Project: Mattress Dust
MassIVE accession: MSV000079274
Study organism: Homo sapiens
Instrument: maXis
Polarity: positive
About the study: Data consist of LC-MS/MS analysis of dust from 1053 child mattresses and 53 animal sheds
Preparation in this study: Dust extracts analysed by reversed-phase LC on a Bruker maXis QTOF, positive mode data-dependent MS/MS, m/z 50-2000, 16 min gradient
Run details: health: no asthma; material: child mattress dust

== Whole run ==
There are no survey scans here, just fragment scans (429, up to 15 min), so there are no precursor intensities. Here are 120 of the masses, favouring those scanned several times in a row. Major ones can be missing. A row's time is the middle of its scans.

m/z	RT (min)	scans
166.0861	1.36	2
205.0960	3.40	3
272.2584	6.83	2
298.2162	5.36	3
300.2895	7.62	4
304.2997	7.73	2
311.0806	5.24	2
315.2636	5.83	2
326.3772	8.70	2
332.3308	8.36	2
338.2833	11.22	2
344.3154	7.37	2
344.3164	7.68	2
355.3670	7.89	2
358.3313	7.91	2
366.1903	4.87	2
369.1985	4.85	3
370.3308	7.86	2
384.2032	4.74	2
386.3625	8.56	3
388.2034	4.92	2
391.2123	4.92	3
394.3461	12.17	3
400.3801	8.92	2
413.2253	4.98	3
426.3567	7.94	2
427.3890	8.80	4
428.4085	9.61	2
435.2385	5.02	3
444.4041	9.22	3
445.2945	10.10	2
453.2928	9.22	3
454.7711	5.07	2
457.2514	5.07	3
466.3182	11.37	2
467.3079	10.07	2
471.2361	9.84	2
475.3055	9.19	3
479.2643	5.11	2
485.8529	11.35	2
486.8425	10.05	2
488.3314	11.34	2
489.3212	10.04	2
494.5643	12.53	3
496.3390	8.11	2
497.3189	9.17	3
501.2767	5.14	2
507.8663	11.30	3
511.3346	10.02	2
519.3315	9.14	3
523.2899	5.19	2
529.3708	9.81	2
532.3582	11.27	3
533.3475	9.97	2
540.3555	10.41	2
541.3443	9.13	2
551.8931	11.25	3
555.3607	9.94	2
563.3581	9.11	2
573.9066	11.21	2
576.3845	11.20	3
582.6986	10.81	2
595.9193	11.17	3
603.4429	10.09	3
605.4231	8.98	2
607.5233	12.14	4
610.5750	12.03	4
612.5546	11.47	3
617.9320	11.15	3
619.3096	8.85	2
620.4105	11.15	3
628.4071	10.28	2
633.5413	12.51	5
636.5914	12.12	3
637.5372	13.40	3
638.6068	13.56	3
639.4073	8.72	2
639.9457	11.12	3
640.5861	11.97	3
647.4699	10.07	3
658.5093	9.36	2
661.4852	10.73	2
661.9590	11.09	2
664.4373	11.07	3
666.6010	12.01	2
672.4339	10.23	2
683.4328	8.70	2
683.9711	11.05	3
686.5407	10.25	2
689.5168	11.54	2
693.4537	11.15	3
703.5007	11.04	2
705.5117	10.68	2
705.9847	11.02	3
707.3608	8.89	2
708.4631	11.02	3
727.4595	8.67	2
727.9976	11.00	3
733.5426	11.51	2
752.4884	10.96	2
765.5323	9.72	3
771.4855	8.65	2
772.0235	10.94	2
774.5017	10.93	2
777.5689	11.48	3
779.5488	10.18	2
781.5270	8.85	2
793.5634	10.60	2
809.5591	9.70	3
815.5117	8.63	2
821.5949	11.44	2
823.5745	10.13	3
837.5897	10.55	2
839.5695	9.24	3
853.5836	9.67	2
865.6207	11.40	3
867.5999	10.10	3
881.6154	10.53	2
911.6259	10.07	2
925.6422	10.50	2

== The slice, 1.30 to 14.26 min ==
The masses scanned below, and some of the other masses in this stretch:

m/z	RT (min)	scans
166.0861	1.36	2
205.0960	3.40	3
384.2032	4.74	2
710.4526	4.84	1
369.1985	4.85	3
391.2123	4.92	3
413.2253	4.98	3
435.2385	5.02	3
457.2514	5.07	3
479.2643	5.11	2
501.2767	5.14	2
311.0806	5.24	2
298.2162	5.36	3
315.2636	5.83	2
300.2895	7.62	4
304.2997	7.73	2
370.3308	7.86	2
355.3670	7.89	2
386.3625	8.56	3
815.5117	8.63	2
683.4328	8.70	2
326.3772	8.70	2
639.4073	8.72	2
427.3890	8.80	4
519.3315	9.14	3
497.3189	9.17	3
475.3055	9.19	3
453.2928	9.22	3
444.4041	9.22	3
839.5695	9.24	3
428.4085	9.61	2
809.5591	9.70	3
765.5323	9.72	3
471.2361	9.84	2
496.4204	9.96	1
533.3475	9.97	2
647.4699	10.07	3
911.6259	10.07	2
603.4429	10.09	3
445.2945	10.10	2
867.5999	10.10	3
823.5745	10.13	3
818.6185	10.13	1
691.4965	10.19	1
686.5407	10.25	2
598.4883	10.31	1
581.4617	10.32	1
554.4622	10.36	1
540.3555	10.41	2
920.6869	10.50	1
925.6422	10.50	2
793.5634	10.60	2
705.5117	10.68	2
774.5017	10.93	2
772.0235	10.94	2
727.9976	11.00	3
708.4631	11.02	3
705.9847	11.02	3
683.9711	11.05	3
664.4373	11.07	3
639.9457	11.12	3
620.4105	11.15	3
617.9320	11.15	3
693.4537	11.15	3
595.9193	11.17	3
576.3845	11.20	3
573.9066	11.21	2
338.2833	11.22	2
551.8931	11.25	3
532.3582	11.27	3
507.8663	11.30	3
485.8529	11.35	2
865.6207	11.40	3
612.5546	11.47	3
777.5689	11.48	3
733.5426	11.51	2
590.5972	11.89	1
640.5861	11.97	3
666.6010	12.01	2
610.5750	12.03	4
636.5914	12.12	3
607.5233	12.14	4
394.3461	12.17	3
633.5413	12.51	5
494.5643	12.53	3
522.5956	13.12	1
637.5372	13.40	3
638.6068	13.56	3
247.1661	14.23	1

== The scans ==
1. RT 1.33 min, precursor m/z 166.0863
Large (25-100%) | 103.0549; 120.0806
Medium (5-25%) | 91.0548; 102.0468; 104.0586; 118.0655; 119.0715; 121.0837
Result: [M+H]+ of C9H11NO2; best candidate, uncertain: Phenylalanine, NC(Cc1ccccc1)C(=O)O. (p = 0.67).
Peaks: 91.0548 C7H7+; 103.0549 C8H7+; 118.0655 C8H8N+; 120.0806 C8H10N+
Ranked candidates for C9H11NO2 [M+H]+: Phenylalanine, NC(Cc1ccccc1)C(=O)O, p=67%; other, p=33%

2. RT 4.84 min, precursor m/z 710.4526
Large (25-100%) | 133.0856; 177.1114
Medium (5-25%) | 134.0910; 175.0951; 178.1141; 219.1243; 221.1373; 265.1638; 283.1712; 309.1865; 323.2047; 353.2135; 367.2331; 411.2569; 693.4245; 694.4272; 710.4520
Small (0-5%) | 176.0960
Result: [M+NH4]+ of C31H64O16; best candidate, uncertain: COCCOCCOCCOCCOCCOCCOCCOCCOCCOCCOCCOCCOCCOCCOCCO. (p = 0.59).
Peaks: 175.0951 C8H15O4+; 219.1243 C10H19O5+; 221.1373 C10H21O5+; 265.1638 C12H25O6+; 283.1712 C19H23O2+; 309.1865 C21H25O2+; 323.2047 C15H31O7+; 367.2331 C17H35O8+; 693.4245 C31H65O16+; 710.4520 C31H68NO16+ precursor
Ranked candidates for C31H64O16 [M+NH4]+: COCCOCCOCCOCCOCCOCCOCCOCCOCCOCCOCCOCCOCCOCCOCCO, p=59%; other, p=41%

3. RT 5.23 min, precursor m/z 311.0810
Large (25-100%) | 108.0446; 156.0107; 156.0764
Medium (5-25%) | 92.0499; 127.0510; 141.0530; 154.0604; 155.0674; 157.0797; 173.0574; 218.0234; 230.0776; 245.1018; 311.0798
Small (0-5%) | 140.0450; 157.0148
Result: [M+H]+ of C12H14N4O4S, probably Sulfadimethoxine, COc1cc(NS(=O)(=O)c2ccc(N)cc2)nc(OC)n1. (p = 0.79). Class: Benzene and substituted derivatives.
Peaks: 92.0499 C6H6N+; 108.0446 C6H6NO+; 127.0510 C5H7N2O2+; 154.0604 C6H8N3O2+; 156.0107 C6H6NO2S+; 156.0764 C6H10N3O2+; 173.0574 C6H9N2O4+; 218.0234 C6H8N3O4S+; 245.1018 C12H13N4O2+; 311.0798 C12H15N4O4S+ precursor
Ranked candidates for C12H14N4O4S [M+H]+: Sulfadimethoxine, COc1cc(NS(=O)(=O)c2ccc(N)cc2)nc(OC)n1, p=79%; sulphamoprine, COc1cc(OC)nc(NS(=O)(=O)c2ccc(N)cc2)n1, p=9%; Sulfadoxine, COc1ncnc(NS(=O)(=O)c2ccc(N)cc2)c1OC, p=5%; other, p=7%

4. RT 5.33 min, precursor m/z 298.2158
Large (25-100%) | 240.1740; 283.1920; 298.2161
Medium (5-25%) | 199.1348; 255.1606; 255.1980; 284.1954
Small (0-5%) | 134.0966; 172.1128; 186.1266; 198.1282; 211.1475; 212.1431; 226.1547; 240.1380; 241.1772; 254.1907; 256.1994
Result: Ion C20H28NO+, likely [M+H]+ of C20H27NO; structure open. (p = 0.85).
Peaks: 134.0966 C9H12N+; 172.1128 C12H14N+; 186.1266 C13H16N+; 198.1282 C14H16N+; 211.1475 C16H19+; 212.1431 C15H18N+; 240.1380 C16H18NO+; 240.1740 C17H22N+; 254.1907 C18H24N+; 298.2161 C20H28NO+ precursor
Ranked candidates for C20H27NO [M+H]+: CN(C)c1ccc2c(c1)CCC1C2CCC2(C)C(=O)CCC12, p=6%; Cc1cc(C=C2C(=O)C3(C)CCC2C3(C)C)ccc1N(C)C, p=5%; other, p=89%

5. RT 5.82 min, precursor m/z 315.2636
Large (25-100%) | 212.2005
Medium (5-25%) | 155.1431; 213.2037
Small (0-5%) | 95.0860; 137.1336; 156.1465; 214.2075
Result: [M+H]+ of C17H34N2O3; best candidate, uncertain: 2-[3-(decanoylamino)propyl-dimethylazaniumyl]acetate, CCCCCCCCCC(=O)NCCC[N+](C)(C)CC(=O)[O-]. (p = 0.54).
Peaks: 155.1431 C10H19O+; 212.2005 C13H26NO+
Ranked candidates for C17H34N2O3 [M+H]+: 2-[3-(decanoylamino)propyl-dimethylazaniumyl]acetate, CCCCCCCCCC(=O)NCCC[N+](C)(C)CC(=O)[O-], p=54%; other, p=46%

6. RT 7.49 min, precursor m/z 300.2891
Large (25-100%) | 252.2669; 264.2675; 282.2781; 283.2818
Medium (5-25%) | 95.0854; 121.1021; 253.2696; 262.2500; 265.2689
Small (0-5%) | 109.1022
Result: Tentative composition C18H38NO2+. A better scan would help confirm this. (p = 0.89).
Peaks: 95.0854 C7H11+; 109.1022 C8H13+; 121.1021 C9H13+; 252.2669 C17H34N+; 264.2675 C18H34N+; 282.2781 C18H36NO+

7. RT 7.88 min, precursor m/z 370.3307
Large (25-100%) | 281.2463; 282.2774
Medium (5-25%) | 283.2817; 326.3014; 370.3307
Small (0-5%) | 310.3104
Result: Ion C22H44NO3+, likely [M]+ of C22H44NO3; structure open. (p = 0.79).
Peaks: 281.2463 C18H33O2+; 282.2774 C18H36NO+; 326.3014 C20H40NO2+; 370.3307 C22H44NO3+ precursor
Ranked candidates for C22H44NO3 [M]+: CCCCCCC=CCCCCCCCC(=O)OCC[N+](C)(C)CCO (in silico), p=19%; other, p=81%

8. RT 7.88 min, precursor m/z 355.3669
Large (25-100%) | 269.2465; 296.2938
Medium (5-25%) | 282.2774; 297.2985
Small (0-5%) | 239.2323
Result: Tentatively 3-(hexadecanoylamino)propyl-trimethylazanium, CCCCCCCCCCCCCCCC(=O)NCCC[N+](C)(C)C or a related isomer (C22H47N2O, [M]+). (p = 0.50). Class: Fatty Acyls.
Peaks: 282.2774 C18H36NO+; 296.2938 C19H38NO+

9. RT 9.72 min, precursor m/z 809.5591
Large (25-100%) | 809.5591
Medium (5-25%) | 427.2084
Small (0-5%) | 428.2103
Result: Ion C40H82NaO14+, likely [M+Na]+ of C40H82O14; structure open. Another ion of the same compound would help confirm this. (p = 0.82)

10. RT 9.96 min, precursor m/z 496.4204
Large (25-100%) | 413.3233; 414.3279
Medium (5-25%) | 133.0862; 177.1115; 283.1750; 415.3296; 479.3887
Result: Composition C26H58NO7+; not identified further. Much of the strong signal is not assigned to this ion.

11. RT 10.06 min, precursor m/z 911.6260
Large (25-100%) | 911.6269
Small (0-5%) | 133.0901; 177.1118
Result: Ion C45H92NaO16+, likely [M+Na]+ of C45H92O16; structure open. Another ion of the same compound would help confirm this. (p = 0.89)

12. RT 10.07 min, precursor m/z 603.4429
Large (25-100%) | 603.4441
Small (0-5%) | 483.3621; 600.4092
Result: Ion C31H64NaO9+, likely [M+Na]+ of C31H64O9; structure open. A better scan would help confirm this. (p = 0.77).
Ranked candidates for C31H64O9 [M+Na]+: CCCCCCCCCCCCCOCCOCCOCCOCCOCCOCCOCCOCCOCC, p=12%; CCCCCCCCCCCCCCCOCCOCCOCCOCCOCCOCCOCCOCCO, p=4%; CCCCCCCCCCCCOCC(C)OCC(C)OCC(C)OCCOCCOCCOCCOCCO, p=3%; other, p=81%

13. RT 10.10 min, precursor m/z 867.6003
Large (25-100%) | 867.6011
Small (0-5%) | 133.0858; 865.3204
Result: Tentatively CCCCCCCCCCCCCCCOCCOCCOCCOCCOCCOCCOCCOCCOCCOCCOCCOCCOCCOCCO or a related isomer (C43H88O15, [M+Na]+). A better scan would help confirm this. (p = 0.52)

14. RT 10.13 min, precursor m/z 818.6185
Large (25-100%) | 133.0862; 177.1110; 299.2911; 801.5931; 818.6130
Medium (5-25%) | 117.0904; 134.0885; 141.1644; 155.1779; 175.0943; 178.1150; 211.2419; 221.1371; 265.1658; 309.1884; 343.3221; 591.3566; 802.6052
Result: Tentatively CCCCCCCCCCCCCCCOCCOCCOCCOCCOCCOCCOCCOCCOCCOCCOCCOCCOCCO or a related isomer (C41H84O14, [M+NH4]+). (p = 0.51). Class: Organooxygen compounds.
Peaks: 117.0904 C6H13O2+; 141.1644 C10H21+; 155.1779 C11H23+; 175.0943 C8H15O4+; 211.2419 C15H31+; 221.1371 C10H21O5+; 265.1658 C12H25O6+; 299.2911 C19H39O2+; 343.3221 C21H43O3+; 591.3566 C26H55O14+; 801.5931 C41H85O14+; 818.6130 C41H88NO14+ precursor
Ranked candidates for C41H84O14 [M+NH4]+: CCCCCCCCCCCCCCCOCCOCCOCCOCCOCCOCCOCCOCCOCCOCCOCCOCCOCCO, p=38%; other, p=62%

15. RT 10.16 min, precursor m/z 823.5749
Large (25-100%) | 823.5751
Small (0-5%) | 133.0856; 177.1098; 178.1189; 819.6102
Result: Appears at about the same time as scan 14, and the two masses fit one molecule, C41H84O14, as [M+NH4]+ there and [M+Na]+ here. The ion is then C41H84NaO14+.

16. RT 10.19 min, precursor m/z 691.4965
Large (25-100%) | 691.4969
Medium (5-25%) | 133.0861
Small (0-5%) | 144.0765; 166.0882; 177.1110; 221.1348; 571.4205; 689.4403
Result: Ion C35H72NaO11+, likely [M+Na]+ of C35H72O11; structure open. Another ion of the same compound would help confirm this. (p = 0.77).
Peaks: 221.1348 C17H17+; 691.4969 C35H72NaO11+ precursor

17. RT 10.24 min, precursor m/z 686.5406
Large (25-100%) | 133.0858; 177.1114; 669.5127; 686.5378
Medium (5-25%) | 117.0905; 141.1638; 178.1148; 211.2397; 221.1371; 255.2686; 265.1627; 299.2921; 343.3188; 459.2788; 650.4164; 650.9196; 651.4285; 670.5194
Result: Comes out with scan 16, and the two masses fit one molecule, C35H72O11, as [M+Na]+ there and [M+NH4]+ here. The ion is then C35H76NO11+.
Peaks: 117.0905 C6H13O2+; 141.1638 C10H21+; 211.2397 C15H31+; 221.1371 C10H21O5+; 255.2686 C17H35O+; 265.1627 C12H25O6+; 299.2921 C19H39O2+; 343.3188 C21H43O3+; 459.2788 C20H43O11+; 669.5127 C35H73O11+; 686.5378 C35H76NO11+ precursor
Ranked candidates for C35H72O11 [M+NH4]+: CCCCCCCCCCCCCCCOCCOCCOCCOCCOCCOCCOCCOCCOCCOCCO, p=33%; other, p=67%

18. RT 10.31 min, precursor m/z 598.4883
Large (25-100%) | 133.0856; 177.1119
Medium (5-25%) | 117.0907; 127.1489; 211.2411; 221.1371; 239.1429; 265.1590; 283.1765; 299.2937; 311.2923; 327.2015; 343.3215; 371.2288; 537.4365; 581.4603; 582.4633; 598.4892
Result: Tentatively CCCCCCCCCCCCCCCOCCOCCOCCOCCOCCOCCOCCOCCO or a related isomer (C31H64O9, [M+NH4]+). (p = 0.51). Class: Organooxygen compounds.
Peaks: 117.0907 C6H13O2+; 127.1489 C9H19+; 211.2411 C15H31+; 239.1429 C17H19O+; 283.1765 C12H27O7+; 299.2937 C19H39O2+; 311.2923 C20H39O2+; 327.2015 C14H31O8+; 371.2288 C16H35O9+; 537.4365 C29H61O8+; 581.4603 C31H65O9+; 582.4633 C30H64NO9+; 598.4892 C31H68NO9+ precursor
Ranked candidates for C31H64O9 [M+NH4]+: CCCCCCCCCCCCCCCOCCOCCOCCOCCOCCOCCOCCOCCO, p=41%; other, p=59%

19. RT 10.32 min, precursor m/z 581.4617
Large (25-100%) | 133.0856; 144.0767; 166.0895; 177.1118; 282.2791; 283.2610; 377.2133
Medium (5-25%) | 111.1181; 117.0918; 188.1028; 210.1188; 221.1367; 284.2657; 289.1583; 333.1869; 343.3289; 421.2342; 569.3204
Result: Elutes with scan 18, and the two masses fit one molecule, C31H64O9, as [M+NH4]+ there and [M+H]+ here. That would make the ion C31H65O9+.
Peaks: 111.1181 C8H15+; 117.0918 C6H13O2+; 283.2610 C18H35O2+
Ranked candidates for C31H64O9 [M+H]+: CCCCCCCCCCCCCCCOCCOCCOCCOCCOCCOCCOCCOCCO, p=49%; other, p=51%

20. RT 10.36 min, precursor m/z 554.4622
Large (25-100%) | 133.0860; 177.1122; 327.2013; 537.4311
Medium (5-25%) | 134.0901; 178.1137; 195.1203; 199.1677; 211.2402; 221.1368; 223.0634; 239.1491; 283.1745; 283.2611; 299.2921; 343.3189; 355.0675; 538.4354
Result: Tentatively CCCCCCCCCCCCCCCOCCOCCOCCOCCOCCOCCOCCO or a related isomer (C29H60O8, [M+NH4]+). (p = 0.53). Class: Organooxygen compounds.
Peaks: 195.1203 C8H19O5+; 199.1677 C12H23O2+; 211.2402 C15H31+; 239.1491 C10H23O6+; 283.1745 C12H27O7+; 283.2611 C18H35O2+; 299.2921 C19H39O2+; 327.2013 C14H31O8+; 537.4311 C29H61O8+

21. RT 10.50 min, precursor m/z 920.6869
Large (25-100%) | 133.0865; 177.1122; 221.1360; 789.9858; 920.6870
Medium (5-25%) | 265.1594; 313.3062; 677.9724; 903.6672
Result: Ion C46H98NO16+, likely [M+NH4]+ of C46H94O16; structure open. A better scan would help confirm this. (p = 0.78).
Peaks: 221.1360 C10H21O5+; 265.1594 C19H21O+; 313.3062 C20H41O2+; 903.6672 C46H95O16+; 920.6870 C46H98NO16+ precursor
Ranked candidates for C46H94O16 [M+NH4]+: CCCCCCCCCCCCCCCCOCCOCCOCCOCCOCCOCCOCCOCCOCCOCCOCCOCCOCCOCCOCCO, p=16%; other, p=84%

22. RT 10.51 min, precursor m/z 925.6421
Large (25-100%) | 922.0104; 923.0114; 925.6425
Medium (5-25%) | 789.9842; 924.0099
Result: Appears at about the same time as scan 21, and together they fit one molecule, C46H94O16, as [M+NH4]+ there and [M+Na]+ here. So this ion is probably C46H94NaO16+.

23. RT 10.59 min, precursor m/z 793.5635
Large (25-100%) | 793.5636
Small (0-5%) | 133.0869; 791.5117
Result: Tentatively CCCCCCCCCCCCCCCCOCCOCCOCCOCCOCCOCCOCCOCCOCCOCCOCCOCCO or a related isomer (C40H82O13, [M+Na]+). Another ion of the same compound would help confirm this. (p = 0.51)

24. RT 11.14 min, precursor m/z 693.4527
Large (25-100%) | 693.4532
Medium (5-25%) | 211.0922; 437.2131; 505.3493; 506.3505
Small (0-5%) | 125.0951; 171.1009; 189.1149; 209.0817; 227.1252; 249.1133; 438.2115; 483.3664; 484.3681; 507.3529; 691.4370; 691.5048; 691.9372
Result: Tentative composition C37H66NaO10+.
Peaks: 209.0817 C11H13O4+; 211.0922 C9H16NaO4+; 249.1133 C14H17O4+; 437.2131 C21H34NaO8+; 693.4532 C37H66NaO10+ precursor

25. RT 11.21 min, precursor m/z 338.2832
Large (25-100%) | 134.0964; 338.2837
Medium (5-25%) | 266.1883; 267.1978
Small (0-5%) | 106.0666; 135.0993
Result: [M+H]+ of C24H35N, probably CC(C)(C)CC(C)(C)c1ccc(Nc2ccc(C(C)(C)C)cc2)cc1. (p = 0.75). Class: Benzene and substituted derivatives.
Peaks: 106.0666 C7H8N+; 134.0964 C9H12N+; 266.1883 C19H24N+; 338.2837 C24H36N+ precursor
Ranked candidates for C24H35N [M+H]+: CC(C)(C)CC(C)(C)c1ccc(Nc2ccc(C(C)(C)C)cc2)cc1, p=75%; other, p=25%

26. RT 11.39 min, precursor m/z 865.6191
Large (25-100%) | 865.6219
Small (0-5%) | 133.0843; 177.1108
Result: Tentative composition C44H90NaO14+. Another ion of the same compound would help confirm this. (p = 0.72)

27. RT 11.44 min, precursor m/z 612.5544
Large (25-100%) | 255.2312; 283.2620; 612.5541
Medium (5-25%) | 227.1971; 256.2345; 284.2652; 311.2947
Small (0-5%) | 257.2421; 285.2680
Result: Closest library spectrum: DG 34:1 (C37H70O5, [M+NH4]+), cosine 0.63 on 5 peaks; too weak to name it.

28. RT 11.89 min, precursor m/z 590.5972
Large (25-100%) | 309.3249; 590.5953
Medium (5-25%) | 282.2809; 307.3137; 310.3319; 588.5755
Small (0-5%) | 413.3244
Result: Candidate ion formulas, none certain: C38H76N3O+ 0.62. The first would be C38H75N3O as [M+H]+. Assuming C38H76N3O+: assigned ions: 309.3249 C20H41N2+, 307.3137 C20H39N2+, 282.2809 C18H36NO+.

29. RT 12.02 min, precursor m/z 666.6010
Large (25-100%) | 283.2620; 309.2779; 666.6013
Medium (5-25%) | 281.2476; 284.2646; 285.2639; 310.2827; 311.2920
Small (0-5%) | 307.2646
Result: Ion C41H80NO5+, likely [M]+ of C41H80NO5; structure open. (p = 0.88).
Peaks: 281.2476 C18H33O2+; 283.2620 C18H35O2+; 309.2779 C20H37O2+; 311.2920 C20H39O2+; 666.6013 C41H80NO5+ precursor
Ranked candidates for C41H80NO5 [M]+: CCCCCCCCC=CCCCCCCCC(=O)OCC[N+](C)(CCO)CCOC(=O)CCCCCCCCCCCCCCC (in silico), p=20%; other, p=80%

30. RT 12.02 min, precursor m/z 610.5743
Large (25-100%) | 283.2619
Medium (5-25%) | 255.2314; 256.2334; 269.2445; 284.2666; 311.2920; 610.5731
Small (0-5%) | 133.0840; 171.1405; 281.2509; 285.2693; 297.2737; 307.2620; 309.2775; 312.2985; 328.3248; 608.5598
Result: Tentative composition C38H76NO4+. (p = 0.82).
Peaks: 255.2314 C16H31O2+; 269.2445 C17H33O2+; 283.2619 C18H35O2+; 311.2920 C20H39O2+; 610.5731 C38H76NO4+ precursor
Ranked candidates for C38H76NO4 [M]+: bis(2-hexadecanoyloxyethyl)-dimethylazanium, CCCCCCCCCCCCCCCC(=O)OCC[N+](C)(C)CCOC(=O)CCCCCCCCCCCCCCC, p=36%; other, p=64%

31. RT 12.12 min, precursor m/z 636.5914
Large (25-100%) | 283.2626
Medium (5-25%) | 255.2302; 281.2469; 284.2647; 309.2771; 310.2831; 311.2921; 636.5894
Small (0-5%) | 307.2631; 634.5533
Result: Ion C40H78NO4+, likely [M]+ of C40H78NO4; structure open. (p = 0.86). Class: Fatty Acyls.
Peaks: 255.2302 C16H31O2+; 281.2469 C18H33O2+; 283.2626 C18H35O2+; 307.2631 C20H35O2+; 309.2771 C20H37O2+; 311.2921 C20H39O2+; 636.5894 C40H78NO4+ precursor
Ranked candidates for C40H78NO4 [M]+: CCCCCCCCC=CCCCCCCCC(=O)OCC[N+](C)(C)CCOC(=O)CCCCCCCCCCCCCCC (in silico), p=21%; other, p=79%

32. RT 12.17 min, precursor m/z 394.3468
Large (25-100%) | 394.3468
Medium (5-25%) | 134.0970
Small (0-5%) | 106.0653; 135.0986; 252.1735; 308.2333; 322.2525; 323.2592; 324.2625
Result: [M+H]+ of C28H43N, probably DODPA, CC(C)(C)CC(C)(C)c1ccc(Nc2ccc(C(C)(C)CC(C)(C)C)cc2)cc1. (p = 0.71). Class: Benzene and substituted derivatives.
Peaks: 134.0970 C9H12N+; 322.2525 C23H32N+; 394.3468 C28H44N+ precursor
Ranked candidates for C28H43N [M+H]+: DODPA, CC(C)(C)CC(C)(C)c1ccc(Nc2ccc(C(C)(C)CC(C)(C)C)cc2)cc1, p=71%; CCCCCC(C)(C)c1ccc(Nc2ccc(C(C)(C)CCCCC)cc2)cc1, p=12%; CCC(C)(C)C(C)(C)c1ccc(Nc2ccc(C(C)(C)C(C)(C)CC)cc2)cc1, p=4%; other, p=13%

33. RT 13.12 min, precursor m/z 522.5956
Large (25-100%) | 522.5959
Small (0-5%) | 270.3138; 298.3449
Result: Composition C36H76N+; not identified further. (p = 1.00). Class: Organonitrogen compounds.
Peaks: 270.3138 C18H40N+; 298.3449 C20H44N+; 522.5959 C36H76N+ precursor

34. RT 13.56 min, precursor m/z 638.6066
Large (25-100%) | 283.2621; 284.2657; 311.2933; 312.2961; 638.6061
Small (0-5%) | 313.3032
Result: Tentative composition C40H80NO4+. (p = 0.85).
Peaks: 283.2621 C18H35O2+; 311.2933 C20H39O2+; 638.6061 C40H80NO4+ precursor

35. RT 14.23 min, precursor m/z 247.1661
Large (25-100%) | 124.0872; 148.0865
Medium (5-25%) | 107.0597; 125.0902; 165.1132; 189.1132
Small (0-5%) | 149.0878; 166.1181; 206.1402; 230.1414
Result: Tentative composition C12H19N6+. (p = 0.74).
Peaks: 107.0597 C6H7N2+; 124.0872 C6H10N3+; 148.0865 C8H10N3+; 165.1132 C8H13N4+; 189.1132 C10H13N4+

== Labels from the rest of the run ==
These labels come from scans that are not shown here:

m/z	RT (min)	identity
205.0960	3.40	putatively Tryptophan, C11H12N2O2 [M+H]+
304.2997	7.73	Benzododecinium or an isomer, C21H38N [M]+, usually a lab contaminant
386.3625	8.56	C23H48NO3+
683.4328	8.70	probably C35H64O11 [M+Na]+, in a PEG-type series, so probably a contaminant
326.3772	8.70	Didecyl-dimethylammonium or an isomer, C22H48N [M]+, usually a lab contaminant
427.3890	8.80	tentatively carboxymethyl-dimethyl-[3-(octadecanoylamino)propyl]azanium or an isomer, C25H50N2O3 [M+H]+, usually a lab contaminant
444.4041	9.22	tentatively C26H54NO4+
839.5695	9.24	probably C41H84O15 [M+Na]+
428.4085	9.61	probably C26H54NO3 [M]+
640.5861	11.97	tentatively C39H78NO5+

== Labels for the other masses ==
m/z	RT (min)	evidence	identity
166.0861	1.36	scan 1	tentatively Phenylalanine, C9H11NO2 [M+H]+
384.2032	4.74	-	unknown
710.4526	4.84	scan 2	tentatively COCCOCCOCCOCCOCCOCCOCCOCCOCCOCCOCCOCCOCCOCCOCCO, C31H64O16 [M+NH4]+, usually a lab contaminant
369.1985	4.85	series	probably an ethoxylated polymer, in a series 44.026 Da apart in neutral mass
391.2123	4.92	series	probably an ethoxylated polymer, in a series 44.026 Da apart in neutral mass
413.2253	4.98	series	probably an ethoxylated polymer, in a series 44.026 Da apart in neutral mass
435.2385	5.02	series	probably an ethoxylated polymer, in a series 44.026 Da apart in neutral mass
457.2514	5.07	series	probably an ethoxylated polymer, in a series 44.026 Da apart in neutral mass
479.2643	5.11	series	probably an ethoxylated polymer, in a series 44.026 Da apart in neutral mass
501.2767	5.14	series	probably an ethoxylated polymer, in a series 44.026 Da apart in neutral mass
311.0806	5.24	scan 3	likely Sulfadimethoxine, C12H14N4O4S [M+H]+, often an added standard
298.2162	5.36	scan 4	probably C20H27NO [M+H]+
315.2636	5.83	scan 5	tentatively 2-[3-(decanoylamino)propyl-dimethylazaniumyl]acetate, C17H34N2O3 [M+H]+, usually a lab contaminant
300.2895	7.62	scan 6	tentatively C18H38NO2+
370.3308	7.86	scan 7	probably C22H44NO3 [M]+
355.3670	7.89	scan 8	tentatively 3-(hexadecanoylamino)propyl-trimethylazanium or an isomer, C22H47N2O [M]+, usually a lab contaminant
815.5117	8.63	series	probably an ethoxylated polymer, in a series 44.026 Da apart in neutral mass
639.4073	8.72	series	probably an ethoxylated polymer, in a series 44.026 Da apart in neutral mass
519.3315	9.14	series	probably an ethoxylated polymer, in a series 44.026 Da apart in neutral mass
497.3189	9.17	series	probably an ethoxylated polymer, in a series 44.026 Da apart in neutral mass
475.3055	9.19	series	probably an ethoxylated polymer, in a series 44.026 Da apart in neutral mass
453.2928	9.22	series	probably an ethoxylated polymer, in a series 44.026 Da apart in neutral mass
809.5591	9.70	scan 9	probably C40H82O14 [M+Na]+
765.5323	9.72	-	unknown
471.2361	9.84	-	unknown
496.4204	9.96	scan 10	probably C26H58NO7+ (the spectrum may be mixed)
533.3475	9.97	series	probably an ethoxylated polymer, in a series 44.026 Da apart in neutral mass
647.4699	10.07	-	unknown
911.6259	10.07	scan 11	probably C45H92O16 [M+Na]+
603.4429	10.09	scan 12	probably C31H64O9 [M+Na]+
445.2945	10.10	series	probably an ethoxylated polymer, in a series 44.026 Da apart in neutral mass
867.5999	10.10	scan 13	tentatively CCCCCCCCCCCCCCCOCCOCCOCCOCCOCCOCCOCCOCCOCCOCCOCCOCCOCCOCCO or an isomer, C43H88O15 [M+Na]+, usually a lab contaminant
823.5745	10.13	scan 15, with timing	probably [M+Na]+ of the molecule that gives 818.6185 (C41H84O14), usually a lab contaminant
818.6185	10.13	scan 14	tentatively CCCCCCCCCCCCCCCOCCOCCOCCOCCOCCOCCOCCOCCOCCOCCOCCOCCOCCO or an isomer, C41H84O14 [M+NH4]+, usually a lab contaminant
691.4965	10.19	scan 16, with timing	probably [M+Na]+ of the molecule that gives 686.5407 (C35H72O11)
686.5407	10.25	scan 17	probably C35H72O11 [M+NH4]+
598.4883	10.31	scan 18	tentatively CCCCCCCCCCCCCCCOCCOCCOCCOCCOCCOCCOCCOCCO or an isomer, C31H64O9 [M+NH4]+, usually a lab contaminant
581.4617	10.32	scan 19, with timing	probably [M+H]+ of the molecule that gives 598.4883 (tentatively CCCCCCCCCCCCCCCOCCOCCOCCOCCOCCOCCOCCOCCO or an isomer), usually a lab contaminant
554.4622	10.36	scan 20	tentatively CCCCCCCCCCCCCCCOCCOCCOCCOCCOCCOCCOCCO or an isomer, C29H60O8 [M+NH4]+, usually a lab contaminant
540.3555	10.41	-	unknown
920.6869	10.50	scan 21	probably C46H94O16 [M+NH4]+
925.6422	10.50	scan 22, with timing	probably [M+Na]+ of the molecule that gives 920.6869 (C46H94O16)
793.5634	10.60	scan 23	tentatively CCCCCCCCCCCCCCCCOCCOCCOCCOCCOCCOCCOCCOCCOCCOCCOCCOCCO or an isomer, C40H82O13 [M+Na]+, usually a lab contaminant
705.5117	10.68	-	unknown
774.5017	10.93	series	probably an ethoxylated polymer, in a series 44.026 Da apart in neutral mass
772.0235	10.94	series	probably an ethoxylated polymer, in a series 44.026 Da apart in neutral mass
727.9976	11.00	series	probably an ethoxylated polymer, in a series 44.026 Da apart in neutral mass
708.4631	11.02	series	probably an ethoxylated polymer, in a series 44.026 Da apart in neutral mass
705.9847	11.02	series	probably an ethoxylated polymer, in a series 44.026 Da apart in neutral mass
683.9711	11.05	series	probably an ethoxylated polymer, in a series 44.026 Da apart in neutral mass
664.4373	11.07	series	probably an ethoxylated polymer, in a series 44.026 Da apart in neutral mass
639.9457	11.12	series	probably an ethoxylated polymer, in a series 44.026 Da apart in neutral mass
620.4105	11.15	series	probably an ethoxylated polymer, in a series 44.026 Da apart in neutral mass
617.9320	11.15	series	probably an ethoxylated polymer, in a series 44.026 Da apart in neutral mass
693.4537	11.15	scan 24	tentatively C37H66NaO10+
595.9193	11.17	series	probably an ethoxylated polymer, in a series 44.026 Da apart in neutral mass
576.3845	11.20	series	probably an ethoxylated polymer, in a series 44.026 Da apart in neutral mass
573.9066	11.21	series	probably an ethoxylated polymer, in a series 44.026 Da apart in neutral mass
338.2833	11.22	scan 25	likely CC(C)(C)CC(C)(C)c1ccc(Nc2ccc(C(C)(C)C)cc2)cc1, C24H35N [M+H]+, usually a lab contaminant
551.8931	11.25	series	probably an ethoxylated polymer, in a series 44.026 Da apart in neutral mass
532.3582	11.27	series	probably an ethoxylated polymer, in a series 44.026 Da apart in neutral mass
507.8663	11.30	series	probably an ethoxylated polymer, in a series 44.026 Da apart in neutral mass
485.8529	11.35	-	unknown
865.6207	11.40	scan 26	tentatively C44H90NaO14+
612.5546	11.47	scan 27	unknown
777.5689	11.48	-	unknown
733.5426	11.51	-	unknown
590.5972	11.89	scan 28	unknown
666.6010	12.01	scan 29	probably C41H80NO5 [M]+
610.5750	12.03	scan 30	tentatively C38H76NO4+
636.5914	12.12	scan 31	probably C40H78NO4 [M]+
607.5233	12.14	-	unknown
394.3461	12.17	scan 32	likely DODPA, C28H43N [M+H]+, usually a lab contaminant
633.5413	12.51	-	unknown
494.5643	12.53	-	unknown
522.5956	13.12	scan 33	C36H76N+
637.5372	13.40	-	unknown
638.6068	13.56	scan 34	tentatively C40H80NO4+
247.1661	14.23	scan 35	tentatively C12H19N6+

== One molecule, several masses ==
- At 10.13 min, 2 masses probably come from one molecule, tentatively CCCCCCCCCCCCCCCOCCOCCOCCOCCOCCOCCOCCOCCOCCOCCOCCOCCOCCO or an isomer (C41H84O14), usually a lab contaminant: 818.6185 [M+NH4]+ and 823.5745 [M+Na]+.
- At 10.25 min, 2 masses probably come from one molecule, C35H72O11: 686.5407 [M+NH4]+ and 691.4965 [M+Na]+.
- At 10.31 min, 2 masses probably come from one molecule, tentatively CCCCCCCCCCCCCCCOCCOCCOCCOCCOCCOCCOCCOCCO or an isomer (C31H64O9), usually a lab contaminant: 598.4883 [M+NH4]+ and 581.4617 [M+H]+.
- At 10.50 min, 2 masses probably come from one molecule, C46H94O16: 920.6869 [M+NH4]+ and 925.6422 [M+Na]+.